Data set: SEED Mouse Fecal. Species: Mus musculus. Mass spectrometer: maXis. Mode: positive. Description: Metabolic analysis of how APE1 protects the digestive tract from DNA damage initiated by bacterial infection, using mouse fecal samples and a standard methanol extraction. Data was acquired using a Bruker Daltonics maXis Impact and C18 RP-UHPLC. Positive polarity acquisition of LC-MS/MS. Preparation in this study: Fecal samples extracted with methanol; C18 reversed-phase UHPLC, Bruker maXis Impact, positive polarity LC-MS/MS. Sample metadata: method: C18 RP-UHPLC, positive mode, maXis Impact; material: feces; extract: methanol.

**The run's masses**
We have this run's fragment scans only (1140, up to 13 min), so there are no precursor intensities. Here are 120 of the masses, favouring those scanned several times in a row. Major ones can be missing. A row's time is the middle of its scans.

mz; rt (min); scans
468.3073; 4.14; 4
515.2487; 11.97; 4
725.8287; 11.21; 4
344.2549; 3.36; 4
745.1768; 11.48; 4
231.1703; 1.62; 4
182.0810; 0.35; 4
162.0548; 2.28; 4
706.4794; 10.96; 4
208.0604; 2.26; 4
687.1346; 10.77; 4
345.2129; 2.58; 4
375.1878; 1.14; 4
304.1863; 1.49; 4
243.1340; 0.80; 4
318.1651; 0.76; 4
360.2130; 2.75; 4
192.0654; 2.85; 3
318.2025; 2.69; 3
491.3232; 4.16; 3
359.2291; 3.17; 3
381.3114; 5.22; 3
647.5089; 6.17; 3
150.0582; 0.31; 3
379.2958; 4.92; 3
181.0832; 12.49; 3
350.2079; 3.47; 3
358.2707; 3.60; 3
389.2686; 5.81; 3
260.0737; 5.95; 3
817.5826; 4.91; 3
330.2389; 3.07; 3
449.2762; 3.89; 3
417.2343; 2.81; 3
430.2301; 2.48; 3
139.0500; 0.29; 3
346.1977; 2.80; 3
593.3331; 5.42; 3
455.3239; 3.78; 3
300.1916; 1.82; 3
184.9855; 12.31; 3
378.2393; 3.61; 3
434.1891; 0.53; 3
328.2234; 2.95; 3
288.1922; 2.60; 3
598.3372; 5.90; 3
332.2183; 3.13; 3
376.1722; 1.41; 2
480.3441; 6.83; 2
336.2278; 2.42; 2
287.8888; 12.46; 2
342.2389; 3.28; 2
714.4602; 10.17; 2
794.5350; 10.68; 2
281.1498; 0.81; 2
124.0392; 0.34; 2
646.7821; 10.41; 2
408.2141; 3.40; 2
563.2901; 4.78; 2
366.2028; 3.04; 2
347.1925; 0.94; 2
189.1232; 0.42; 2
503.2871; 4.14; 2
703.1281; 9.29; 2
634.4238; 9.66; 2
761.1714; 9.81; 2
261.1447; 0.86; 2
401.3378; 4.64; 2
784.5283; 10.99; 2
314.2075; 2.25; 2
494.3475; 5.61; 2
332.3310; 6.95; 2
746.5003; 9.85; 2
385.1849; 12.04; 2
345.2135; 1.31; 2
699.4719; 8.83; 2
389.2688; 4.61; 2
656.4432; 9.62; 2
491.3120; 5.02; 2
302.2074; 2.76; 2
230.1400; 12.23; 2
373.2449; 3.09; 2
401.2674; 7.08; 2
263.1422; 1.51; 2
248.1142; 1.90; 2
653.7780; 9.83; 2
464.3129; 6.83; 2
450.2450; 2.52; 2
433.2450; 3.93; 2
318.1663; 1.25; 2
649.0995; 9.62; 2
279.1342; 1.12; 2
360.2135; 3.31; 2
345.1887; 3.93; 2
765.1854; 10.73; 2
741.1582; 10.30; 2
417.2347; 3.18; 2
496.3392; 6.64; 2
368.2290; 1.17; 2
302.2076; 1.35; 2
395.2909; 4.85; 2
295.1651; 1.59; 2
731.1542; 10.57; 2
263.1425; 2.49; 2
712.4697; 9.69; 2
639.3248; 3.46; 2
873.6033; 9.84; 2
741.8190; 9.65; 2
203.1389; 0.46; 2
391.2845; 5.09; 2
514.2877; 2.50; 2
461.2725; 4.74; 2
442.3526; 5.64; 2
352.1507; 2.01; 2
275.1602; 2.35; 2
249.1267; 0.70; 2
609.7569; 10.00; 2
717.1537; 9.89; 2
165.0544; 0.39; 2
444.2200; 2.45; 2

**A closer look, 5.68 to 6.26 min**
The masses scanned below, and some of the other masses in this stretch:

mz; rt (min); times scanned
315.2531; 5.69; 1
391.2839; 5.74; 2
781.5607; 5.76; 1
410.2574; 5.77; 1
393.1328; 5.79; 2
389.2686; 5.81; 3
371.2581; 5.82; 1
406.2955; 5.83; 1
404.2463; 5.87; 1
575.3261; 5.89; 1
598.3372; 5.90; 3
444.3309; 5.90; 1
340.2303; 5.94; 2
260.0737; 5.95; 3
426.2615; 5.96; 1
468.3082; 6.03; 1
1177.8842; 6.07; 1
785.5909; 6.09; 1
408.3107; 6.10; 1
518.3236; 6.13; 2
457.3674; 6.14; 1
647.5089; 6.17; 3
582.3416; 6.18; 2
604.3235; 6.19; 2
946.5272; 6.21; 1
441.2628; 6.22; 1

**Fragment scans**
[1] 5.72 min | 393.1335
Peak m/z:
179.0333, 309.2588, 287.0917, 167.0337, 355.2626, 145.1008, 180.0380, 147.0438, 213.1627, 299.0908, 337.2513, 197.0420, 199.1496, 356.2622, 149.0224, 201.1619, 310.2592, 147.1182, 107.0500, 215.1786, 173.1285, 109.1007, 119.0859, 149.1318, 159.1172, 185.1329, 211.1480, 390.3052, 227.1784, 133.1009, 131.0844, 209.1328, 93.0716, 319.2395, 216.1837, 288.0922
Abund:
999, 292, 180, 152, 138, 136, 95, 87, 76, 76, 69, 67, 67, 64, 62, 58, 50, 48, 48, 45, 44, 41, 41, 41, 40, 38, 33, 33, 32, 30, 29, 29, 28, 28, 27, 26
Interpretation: C23H21O6+; most likely C23H20O6 as [M+H]+. No structure assigned. (p = 0.97).
Peaks:
  107.0500: C7H7O+
  109.1007: C8H13+
  119.0859: C9H11+
  145.1008: C11H13+
  147.0438: C9H7O2+
  149.0224: C8H5O3+
  167.0337: C8H7O4+
  179.0333: C9H7O4+
  287.0917: C16H15O5+ (C7H6O lost)
  299.0908: C17H15O5+ (C6H6O lost)
Possible structures for C23H20O6 [M+H]+ (probability):
  COc1cc(O)c(Cc2ccccc2O)c(O)c1C(=O)C=Cc1ccc(O)cc1: 26%
  COc1cc(O)c(Cc2ccccc2O)c2c1C(=O)CC(c1ccc(O)cc1)O2 (in silico): 3%
  other: 71%

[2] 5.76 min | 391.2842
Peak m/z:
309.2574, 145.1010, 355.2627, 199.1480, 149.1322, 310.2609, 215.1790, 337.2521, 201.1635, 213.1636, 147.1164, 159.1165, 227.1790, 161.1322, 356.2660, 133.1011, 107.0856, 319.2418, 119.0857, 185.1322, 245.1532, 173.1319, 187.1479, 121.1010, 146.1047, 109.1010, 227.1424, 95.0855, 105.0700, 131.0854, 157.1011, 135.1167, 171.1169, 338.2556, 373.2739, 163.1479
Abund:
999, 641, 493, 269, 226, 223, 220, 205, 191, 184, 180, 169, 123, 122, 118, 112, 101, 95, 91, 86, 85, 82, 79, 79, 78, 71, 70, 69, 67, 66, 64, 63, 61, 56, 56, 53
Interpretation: C24H38O4, seen as [M+H]+. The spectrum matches 12-Ketolithocholic acid, CC(CCC(=O)O)C1CCC2C3CCC4CC(O)CCC4(C)C3CC(=O)C12C (MSI level 2).
Peaks:
  95.0855: C7H11+
  105.0700: C8H9+
  107.0856: C8H11+
  109.1010: C8H13+
  119.0857: C9H11+
  121.1010: C9H13+
  131.0854: C10H11+
  133.1011: C10H13+
  135.1167: C10H15+
  145.1010: C11H13+
  147.1164: C11H15+
  149.1322: C11H17+
  157.1011: C12H13+
  159.1165: C12H15+
  161.1322: C12H17+
  163.1479: C12H19+
  171.1169: C13H15+
  173.1319: C13H17+
  185.1322: C14H17+
  187.1479: C14H19+
  199.1480: C15H19+ (C9H20O4 lost)
  201.1635: C15H21+ (C9H18O4 lost)
  213.1636: C16H21+ (C8H18O4 lost)
  215.1790: C16H23+ (C8H16O4 lost)
  227.1790: C17H23+ (C7H16O4 lost)
  245.1532: C16H21O2+ (C8H18O2 lost)
  309.2574: C23H33+
  319.2418: C24H31+
  337.2521: C24H33O+ (3 H2O lost)
  355.2627: C24H35O2+ (2 H2O lost)
  373.2739: C24H37O3+ (H2O lost)

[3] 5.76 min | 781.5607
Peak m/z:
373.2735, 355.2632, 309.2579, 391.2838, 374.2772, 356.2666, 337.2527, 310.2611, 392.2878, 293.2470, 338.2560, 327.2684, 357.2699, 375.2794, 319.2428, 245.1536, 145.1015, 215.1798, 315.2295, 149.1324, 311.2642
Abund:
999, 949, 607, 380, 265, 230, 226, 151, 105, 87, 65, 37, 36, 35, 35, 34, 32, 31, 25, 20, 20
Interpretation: Comes out with scan 2, and together they fit one molecule, C24H38O4, as [M+H]+ there and [2M+H]+ here. So this ion is probably C48H77O8+.
Peaks:
  293.2470: C19H33O2+
  309.2579: C23H33+
  337.2527: C24H33O+
  355.2632: C24H35O2+
  373.2735: C24H37O3+
  391.2838: C24H39O4+

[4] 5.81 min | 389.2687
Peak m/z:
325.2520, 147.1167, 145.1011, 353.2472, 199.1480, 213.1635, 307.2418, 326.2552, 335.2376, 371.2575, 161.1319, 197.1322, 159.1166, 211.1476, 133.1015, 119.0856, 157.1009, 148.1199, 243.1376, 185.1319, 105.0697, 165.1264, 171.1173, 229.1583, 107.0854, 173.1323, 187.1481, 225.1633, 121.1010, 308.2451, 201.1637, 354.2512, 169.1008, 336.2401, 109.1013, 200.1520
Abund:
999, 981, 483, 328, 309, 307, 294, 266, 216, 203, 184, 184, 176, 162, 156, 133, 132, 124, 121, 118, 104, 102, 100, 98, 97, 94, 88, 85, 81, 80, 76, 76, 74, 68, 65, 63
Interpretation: The ion is C24H37O4+. (p = 1.00).
Peaks:
  105.0697: C8H9+
  107.0854: C8H11+
  109.1013: C8H13+
  119.0856: C9H11+
  121.1010: C9H13+
  133.1015: C10H13+
  145.1011: C11H13+
  147.1167: C11H15+
  157.1009: C12H13+
  159.1166: C12H15+
  161.1319: C12H17+
  165.1264: C11H17O+
  169.1008: C13H13+
  171.1173: C13H15+
  173.1323: C13H17+
  185.1319: C14H17+
  187.1481: C14H19+
  197.1322: C15H17+ (C9H20O4 lost)
  199.1480: C15H19+ (C9H18O4 lost)
  201.1637: C15H21+ (C9H16O4 lost)
  211.1476: C16H19+ (C8H18O4 lost)
  213.1635: C16H21+ (C8H16O4 lost)
  225.1633: C17H21+ (C7H16O4 lost)
  229.1583: C16H21O+ (C8H16O3 lost)
  243.1376: C16H19O2+ (C8H18O2 lost)
  307.2418: C23H31+
  325.2520: C23H33O+ (CH2O2 + H2O lost)
  335.2376: C24H31O+ (3 H2O lost)
  353.2472: C24H33O2+ (2 H2O lost)
  371.2575: C24H35O3+ (H2O lost)

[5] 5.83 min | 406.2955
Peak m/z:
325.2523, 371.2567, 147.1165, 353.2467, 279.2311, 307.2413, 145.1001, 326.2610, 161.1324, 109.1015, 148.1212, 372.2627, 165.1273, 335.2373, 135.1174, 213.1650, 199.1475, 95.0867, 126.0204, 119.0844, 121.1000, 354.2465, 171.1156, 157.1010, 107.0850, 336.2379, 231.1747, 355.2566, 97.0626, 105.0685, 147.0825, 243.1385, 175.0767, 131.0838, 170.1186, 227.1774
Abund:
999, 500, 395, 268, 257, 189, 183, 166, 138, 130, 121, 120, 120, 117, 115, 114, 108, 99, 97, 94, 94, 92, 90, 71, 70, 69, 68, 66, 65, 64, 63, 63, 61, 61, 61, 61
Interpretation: C24H40NO4+; most likely C24H36O4 as [M+NH4]+. No structure assigned. (p = 0.94).
Peaks:
  107.0850: C8H11+
  109.1015: C8H13+
  119.0844: C9H11+
  135.1174: C10H15+
  145.1001: C11H13+
  147.1165: C11H15+
  157.1010: C12H13+
  161.1324: C12H17+
  165.1273: C11H17O+
  199.1475: C15H19+
  231.1747: C16H23O+ (C8H17NO3 lost)
  279.2311: C18H31O2+ (C6H9NO2 lost)
  307.2413: C23H31+
  325.2523: C23H33O+
  326.2610: C23H34O+•
  335.2373: C24H31O+
  353.2467: C24H33O2+ (2 H2O + NH3 lost)
  371.2567: C24H35O3+ (H2O + NH3 lost)
Possible structures for C24H36O4 [M+NH4]+ (probability):
  3,12-Diketocholanic acid, CC(CCC(=O)O)C1CCC2C3CCC4CC(=O)CCC4(C)C3CC(=O)C12C: 45%
  3,7-Diketocholanic acid, CC(CCC(=O)O)C1CCC2C3C(=O)CC4CC(=O)CCC4(C)C3CCC12C: 7%
  other: 48%

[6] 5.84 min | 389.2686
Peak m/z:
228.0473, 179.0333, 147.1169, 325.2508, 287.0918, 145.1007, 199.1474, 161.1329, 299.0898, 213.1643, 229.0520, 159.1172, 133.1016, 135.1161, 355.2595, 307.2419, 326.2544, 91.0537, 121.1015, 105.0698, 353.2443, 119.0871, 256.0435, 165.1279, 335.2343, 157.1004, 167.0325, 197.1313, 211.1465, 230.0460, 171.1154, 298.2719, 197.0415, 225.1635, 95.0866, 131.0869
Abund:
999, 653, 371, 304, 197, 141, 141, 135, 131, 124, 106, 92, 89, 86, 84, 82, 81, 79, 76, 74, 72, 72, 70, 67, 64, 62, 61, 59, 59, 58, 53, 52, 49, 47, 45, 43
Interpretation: Comes out with scan 5, and together they fit one molecule, C24H36O4, as [M+NH4]+ there and [M+H]+ here. The ion is then C24H37O4+.
Peaks:
  91.0537: C7H7+
  105.0698: C8H9+
  121.1015: C9H13+
  133.1016: C10H13+
  135.1161: C10H15+
  145.1007: C11H13+
  147.1169: C11H15+
  157.1004: C12H13+
  159.1172: C12H15+
  161.1329: C12H17+
  165.1279: C11H17O+
  179.0333: C9H7O4+
  197.1313: C15H17+ (C9H20O4 lost)
  199.1474: C15H19+ (C9H18O4 lost)
  213.1643: C16H21+ (C8H16O4 lost)
  225.1635: C17H21+ (C7H16O4 lost)
  307.2419: C23H31+
  325.2508: C23H33O+ (CH2O2 + H2O lost)
Possible structures for C24H36O4 [M+H]+ (probability):
  3,12-Diketocholanic acid, CC(CCC(=O)O)C1CCC2C3CCC4CC(=O)CCC4(C)C3CC(=O)C12C: 49%
  7,12-Dioxo-5beta-cholan-24-oic acid, CC(CCC(=O)O)C1CCC2C3C(=O)CC4CCCCC4(C)C3CC(=O)C12C: 4%
  other: 47%

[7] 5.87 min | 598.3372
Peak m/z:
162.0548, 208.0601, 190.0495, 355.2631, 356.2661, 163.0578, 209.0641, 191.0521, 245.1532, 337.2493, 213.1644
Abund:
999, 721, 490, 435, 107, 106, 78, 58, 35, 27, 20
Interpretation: Ion formula probably C34H48NO8+. This ion alone may not settle the call. (p = 0.56).
Peaks:
  162.0548: C9H8NO2+
  190.0495: C10H8NO3+
  208.0601: C10H10NO4+
  355.2631: C24H35O2+

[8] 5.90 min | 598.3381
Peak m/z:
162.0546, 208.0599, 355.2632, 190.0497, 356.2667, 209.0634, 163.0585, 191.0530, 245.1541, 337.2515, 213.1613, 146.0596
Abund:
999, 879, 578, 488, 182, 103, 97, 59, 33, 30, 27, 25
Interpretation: Formula: undetermined. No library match. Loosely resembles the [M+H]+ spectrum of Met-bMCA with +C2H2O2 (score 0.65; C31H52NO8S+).

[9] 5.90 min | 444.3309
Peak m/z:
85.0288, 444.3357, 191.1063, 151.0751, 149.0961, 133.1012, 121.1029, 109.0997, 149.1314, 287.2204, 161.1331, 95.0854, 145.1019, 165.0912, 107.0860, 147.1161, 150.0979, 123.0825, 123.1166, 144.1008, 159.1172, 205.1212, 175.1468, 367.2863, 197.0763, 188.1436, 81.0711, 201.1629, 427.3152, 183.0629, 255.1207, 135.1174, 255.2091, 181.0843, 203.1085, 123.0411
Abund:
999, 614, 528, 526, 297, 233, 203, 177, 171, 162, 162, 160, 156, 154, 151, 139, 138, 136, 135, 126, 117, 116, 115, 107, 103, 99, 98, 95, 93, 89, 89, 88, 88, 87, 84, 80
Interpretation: acylcarnitine; CAR 17:1;O2; C24H45NO6; [M+H]+.
Peaks:
  85.0288: C4H5O2+
  95.0854: C7H11+
  107.0860: C8H11+
  123.1166: C9H15+
  133.1012: C10H13+
  135.1174: C10H15+
  144.1008: C7H14NO2+
  145.1019: C11H13+
  147.1161: C11H15+
  149.0961: C10H13O+
  149.1314: C11H17+
  151.0751: C9H11O2+
  159.1172: C12H15+
  161.1331: C12H17+
  165.0912: C10H13O2+
  188.1436: C13H18N+
  191.1063: C12H15O2+
  201.1629: C15H21+
  205.1212: C13H17O2+
  287.2204: C16H31O4+ (C8H15NO2 lost)
  444.3357: C24H46NO6+ precursor

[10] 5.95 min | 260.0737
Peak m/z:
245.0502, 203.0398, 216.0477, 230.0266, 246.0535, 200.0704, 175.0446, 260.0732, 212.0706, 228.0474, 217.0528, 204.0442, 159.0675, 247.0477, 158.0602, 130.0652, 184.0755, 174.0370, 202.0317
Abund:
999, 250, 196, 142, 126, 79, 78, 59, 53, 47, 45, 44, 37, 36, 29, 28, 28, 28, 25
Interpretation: C14H14NO2S+; most likely C14H13NO2S as [M+H]+. No structure assigned. (p = 0.88).
Peaks:
  200.0704: C12H10NO2+ (C2H4S lost)
  203.0398: C11H9NOS+•
  212.0706: C13H10NO2+ (CH4S lost)
  216.0477: C12H10NOS+ (C2H4O lost)
  228.0474: C13H10NOS+ (CH4O lost)
  230.0266: C12H8NO2S+ (C2H6 lost)
  245.0502: C13H11NO2S+•
  260.0732: C14H14NO2S+ precursor

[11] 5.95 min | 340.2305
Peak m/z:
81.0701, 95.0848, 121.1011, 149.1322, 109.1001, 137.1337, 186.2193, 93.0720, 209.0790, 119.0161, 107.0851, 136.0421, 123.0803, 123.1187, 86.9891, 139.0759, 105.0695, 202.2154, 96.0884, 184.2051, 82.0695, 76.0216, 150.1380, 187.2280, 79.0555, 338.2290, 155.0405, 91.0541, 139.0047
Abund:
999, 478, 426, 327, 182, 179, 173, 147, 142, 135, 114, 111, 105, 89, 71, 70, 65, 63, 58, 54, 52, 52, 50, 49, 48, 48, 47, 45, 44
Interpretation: [M+H]+ of C19H33NO2S, probably S-[(2E,6E)-farnesyl]-cysteine methyl ester, COC(=O)C(N)CSCC=C(C)CCC=C(C)CCC=C(C)C. (p = 0.73).
Peaks:
  76.0216: C2H6NS+
  81.0701: C6H9+
  86.9891: C3H3OS+
  91.0541: C7H7+
  95.0848: C7H11+
  105.0695: C8H9+
  107.0851: C8H11+
  109.1001: C8H13+
  119.0161: C4H7O2S+
  121.1011: C9H13+
  123.0803: C8H11O+
  136.0421: C4H10NO2S+ (piece *SCC(N)C(=O)OC)
  139.0759: C8H11O2+
  149.1322: C11H17+ (C8H17NO2S lost)
  184.2051: C12H26N+ (C7H8O2S lost)
  202.2154: C12H28NO+ (C7H6OS lost)
Possible structures for C19H33NO2S [M+H]+ (probability):
  S-[(2E,6E)-farnesyl]-cysteine methyl ester, COC(=O)C(N)CSCC=C(C)CCC=C(C)CCC=C(C)C: 73%
  other: 27%

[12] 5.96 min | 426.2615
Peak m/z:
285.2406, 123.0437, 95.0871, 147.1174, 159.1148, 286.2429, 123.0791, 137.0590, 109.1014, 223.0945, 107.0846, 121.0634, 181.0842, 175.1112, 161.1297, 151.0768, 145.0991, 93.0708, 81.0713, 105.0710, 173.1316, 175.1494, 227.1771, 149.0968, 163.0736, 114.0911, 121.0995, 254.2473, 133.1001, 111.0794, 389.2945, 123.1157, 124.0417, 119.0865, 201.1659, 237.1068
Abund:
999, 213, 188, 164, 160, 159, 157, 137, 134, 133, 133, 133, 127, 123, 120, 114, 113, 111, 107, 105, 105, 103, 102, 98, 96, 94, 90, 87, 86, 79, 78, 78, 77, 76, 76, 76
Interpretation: Level 3: LPE 14:0 | C19H40NO7P | [M+H]+.
Peaks:
  93.0708: C7H9+
  107.0846: C8H11+
  109.1014: C8H13+
  111.0794: C7H11O+
  114.0911: C6H12NO+
  123.0437: C7H7O2+
  133.1001: C10H13+
  137.0590: C8H9O2+
  147.1174: C11H15+
  149.0968: C10H13O+
  173.1316: C13H17+
  175.1112: C12H15O+
  254.2473: C16H32NO+ (C3H9O6P lost)

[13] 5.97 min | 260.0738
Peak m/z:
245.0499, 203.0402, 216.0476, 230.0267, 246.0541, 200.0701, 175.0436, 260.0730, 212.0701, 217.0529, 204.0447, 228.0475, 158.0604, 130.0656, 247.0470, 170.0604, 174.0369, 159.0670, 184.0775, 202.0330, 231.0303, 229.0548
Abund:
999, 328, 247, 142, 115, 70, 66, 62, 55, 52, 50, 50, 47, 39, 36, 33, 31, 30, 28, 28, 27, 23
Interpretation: C14H14NO2S+; most likely C14H13NO2S as [M+H]+. No structure assigned. (p = 0.88).
Peaks:
  158.0604: C10H8NO+ (C4H6OS lost)
  200.0701: C12H10NO2+ (C2H4S lost)
  203.0402: C11H9NOS+•
  212.0701: C13H10NO2+ (CH4S lost)
  216.0476: C12H10NOS+ (C2H4O lost)
  228.0475: C13H10NOS+ (CH4O lost)
  230.0267: C12H8NO2S+ (C2H6 lost)
  245.0499: C13H11NO2S+•
  260.0730: C14H14NO2S+ precursor

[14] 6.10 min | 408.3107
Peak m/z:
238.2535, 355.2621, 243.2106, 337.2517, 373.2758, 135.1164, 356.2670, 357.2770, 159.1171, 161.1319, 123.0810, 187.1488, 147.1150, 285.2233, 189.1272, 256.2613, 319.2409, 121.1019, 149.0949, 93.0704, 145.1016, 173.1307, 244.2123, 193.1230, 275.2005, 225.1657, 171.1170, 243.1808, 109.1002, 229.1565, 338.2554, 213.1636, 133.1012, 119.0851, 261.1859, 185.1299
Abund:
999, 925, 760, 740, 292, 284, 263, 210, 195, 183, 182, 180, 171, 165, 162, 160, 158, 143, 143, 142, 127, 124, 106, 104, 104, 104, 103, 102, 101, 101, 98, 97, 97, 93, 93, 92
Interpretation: The ion is C24H42NO4+. (p = 1.00).
Peaks:
  93.0704: C7H9+
  109.1002: C8H13+
  119.0851: C9H11+
  121.1019: C9H13+
  123.0810: C8H11O+
  133.1012: C10H13+
  135.1164: C10H15+
  145.1016: C11H13+
  159.1171: C12H15+
  161.1319: C12H17+
  171.1170: C13H15+
  187.1488: C14H19+
  189.1272: C13H17O+
  193.1230: C12H17O2+
  213.1636: C16H21+
  238.2535: C16H32N+ (C8H10O4 lost)
  243.2106: C18H27+ (C6H15NO4 lost)
  261.1859: C17H25O2+ (C7H17NO2 lost)
  275.2005: C18H27O2+ (C6H15NO2 lost)
  319.2409: C24H31+
  337.2517: C24H33O+
  355.2621: C24H35O2+ (2 H2O + NH3 lost)

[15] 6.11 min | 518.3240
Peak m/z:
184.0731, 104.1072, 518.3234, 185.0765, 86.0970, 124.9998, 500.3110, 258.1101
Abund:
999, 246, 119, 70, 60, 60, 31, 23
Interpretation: lysophosphatidylcholine; LPC 18:3; C26H48NO7P; [M+H]+.
Peaks:
  86.0970: C5H12N+
  104.1072: C5H14NO+
  124.9998: C2H6O4P+
  184.0731: C5H15NO4P+
  518.3234: C26H49NO7P+ precursor

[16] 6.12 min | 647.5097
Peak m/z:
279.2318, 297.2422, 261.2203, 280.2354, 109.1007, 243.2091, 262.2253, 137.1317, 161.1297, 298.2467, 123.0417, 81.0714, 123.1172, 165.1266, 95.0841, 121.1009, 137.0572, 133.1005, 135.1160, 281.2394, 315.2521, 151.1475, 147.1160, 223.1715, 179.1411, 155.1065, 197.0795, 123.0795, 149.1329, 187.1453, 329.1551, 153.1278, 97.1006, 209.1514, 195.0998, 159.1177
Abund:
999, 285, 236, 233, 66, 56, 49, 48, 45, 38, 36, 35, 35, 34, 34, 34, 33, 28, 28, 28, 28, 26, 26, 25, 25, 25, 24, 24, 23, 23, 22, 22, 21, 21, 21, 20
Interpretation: Ion formula probably C36H71O9+. (p = 0.57).
Peaks:
  109.1007: C8H13+
  137.1317: C10H17+
  261.2203: C18H29O+
  279.2318: C18H31O2+
  297.2422: C18H33O3+

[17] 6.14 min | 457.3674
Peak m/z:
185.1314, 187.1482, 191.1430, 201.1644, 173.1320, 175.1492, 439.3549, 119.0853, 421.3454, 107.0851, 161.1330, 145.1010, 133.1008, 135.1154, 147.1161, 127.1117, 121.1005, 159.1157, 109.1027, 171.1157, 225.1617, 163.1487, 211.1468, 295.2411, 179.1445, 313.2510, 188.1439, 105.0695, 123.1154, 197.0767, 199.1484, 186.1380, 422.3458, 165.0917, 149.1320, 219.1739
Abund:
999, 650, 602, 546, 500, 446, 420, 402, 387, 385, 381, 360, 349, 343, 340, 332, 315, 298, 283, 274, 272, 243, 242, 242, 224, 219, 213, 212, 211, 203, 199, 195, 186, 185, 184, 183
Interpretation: The ion is C30H49O3+. (p = 1.00).
Peaks:
  105.0695: C8H9+
  107.0851: C8H11+
  119.0853: C9H11+
  121.1005: C9H13+
  127.1117: C8H15O+
  133.1008: C10H13+
  145.1010: C11H13+
  147.1161: C11H15+
  149.1320: C11H17+
  159.1157: C12H15+
  161.1330: C12H17+
  163.1487: C12H19+
  165.0917: C10H13O2+
  171.1157: C13H15+
  173.1320: C13H17+
  185.1314: C14H17+
  187.1482: C14H19+
  191.1430: C13H19O+
  199.1484: C15H19+
  201.1644: C15H21+
  219.1739: C15H23O+
  295.2411: C22H31+ (C8H18O3 lost)
  313.2510: C22H33O+ (C8H16O2 lost)
  421.3454: C30H45O+ (2 H2O lost)
  439.3549: C30H47O2+ (H2O lost)

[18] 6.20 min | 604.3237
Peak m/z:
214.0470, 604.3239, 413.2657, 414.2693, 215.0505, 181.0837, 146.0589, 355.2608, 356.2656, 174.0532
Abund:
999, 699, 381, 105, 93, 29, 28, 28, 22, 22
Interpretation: Ion formula probably C34H47NNaO7+. (p = 0.64).
Peaks:
  214.0470: C10H9NNaO3+
  413.2657: C24H38NaO4+ (C10H9NO3 lost)
  604.3239: C34H47NNaO7+ precursor
Possible structures for C34H47NO7 [M+Na]+ (probability):
  CC(CCC(=O)O)C1CCC2C3C(O)CC4CC(OC(=O)CC5C(=O)Nc6ccccc65)CCC4(C)C3CC(O)C12C (in silico): 23%
  other: 77%

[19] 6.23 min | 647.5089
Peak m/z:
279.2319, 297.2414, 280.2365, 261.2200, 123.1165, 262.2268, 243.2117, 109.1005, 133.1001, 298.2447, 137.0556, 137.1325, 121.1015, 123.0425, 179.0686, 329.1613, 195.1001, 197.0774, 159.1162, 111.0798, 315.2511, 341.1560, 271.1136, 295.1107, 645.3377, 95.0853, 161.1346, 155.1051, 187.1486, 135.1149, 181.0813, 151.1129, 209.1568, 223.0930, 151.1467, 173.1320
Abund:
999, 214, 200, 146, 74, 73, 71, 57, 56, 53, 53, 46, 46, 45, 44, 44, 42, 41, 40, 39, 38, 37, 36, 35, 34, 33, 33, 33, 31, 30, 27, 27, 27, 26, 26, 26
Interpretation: Ion formula probably C36H71O9+. This scan alone may not settle the call. (p = 0.74).
Peaks:
  109.1005: C8H13+
  121.1015: C9H13+
  123.1165: C9H15+
  133.1001: C10H13+
  137.1325: C10H17+
  243.2117: C18H27+
  261.2200: C18H29O+
  279.2319: C18H31O2+
  297.2414: C18H33O3+
Possible structures for C36H70O9 [M+H]+ (probability):
  O=C(O)CCCCCCCC(O)C(O)CCCCCCCCOC(=O)CCCCCCCC(O)C(O)CCCCCCCCO: 10%
  other: 90%

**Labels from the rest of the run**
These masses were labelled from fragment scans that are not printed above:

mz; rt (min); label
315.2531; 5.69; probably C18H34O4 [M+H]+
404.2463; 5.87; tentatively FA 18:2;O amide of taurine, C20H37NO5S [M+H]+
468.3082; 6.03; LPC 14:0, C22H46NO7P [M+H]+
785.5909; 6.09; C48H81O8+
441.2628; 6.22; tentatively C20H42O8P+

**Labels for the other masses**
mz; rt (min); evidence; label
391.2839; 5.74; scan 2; putatively 12-Ketolithocholic acid, C24H38O4 [M+H]+
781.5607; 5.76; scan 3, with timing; probably [2M+H]+ of the molecule that gives 391.2839 (putatively 12-Ketolithocholic acid)
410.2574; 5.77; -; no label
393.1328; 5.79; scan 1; probably C23H20O6 [M+H]+
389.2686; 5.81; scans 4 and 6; probably C24H36O4 [M+H]+
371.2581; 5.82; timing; probably [M+H-H2O]+ of the molecule that gives 389.2686 (C24H36O4)
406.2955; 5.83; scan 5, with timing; probably [M+NH4]+ of the molecule that gives 389.2686 (C24H36O4)
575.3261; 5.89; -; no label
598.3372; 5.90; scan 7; tentatively C34H48NO8+
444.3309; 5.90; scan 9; CAR 17:1;O2, C24H45NO6 [M+H]+
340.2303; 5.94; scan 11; likely S-[(2E,6E)-farnesyl]-cysteine methyl ester, C19H33NO2S [M+H]+
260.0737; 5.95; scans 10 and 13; probably C14H13NO2S [M+H]+
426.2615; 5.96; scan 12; LPE 14:0, C19H40NO7P [M+H]+
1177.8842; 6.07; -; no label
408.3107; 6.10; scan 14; C24H42NO4+
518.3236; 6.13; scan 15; LPC 18:3, C26H48NO7P [M+H]+
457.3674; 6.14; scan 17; C30H49O3+
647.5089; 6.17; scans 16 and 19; tentatively C36H71O9+
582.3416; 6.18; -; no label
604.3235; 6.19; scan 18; tentatively C34H47NNaO7+
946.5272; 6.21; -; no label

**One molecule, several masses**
- At 5.74 min, 2 masses probably come from one molecule, putatively 12-Ketolithocholic acid (C24H38O4): 391.2839 [M+H]+ and 781.5607 [2M+H]+.
- At 5.81 min, 3 masses probably come from one molecule, C24H36O4: 389.2686 [M+H]+, 406.2955 [M+NH4]+ and 371.2581 [M+H-H2O]+.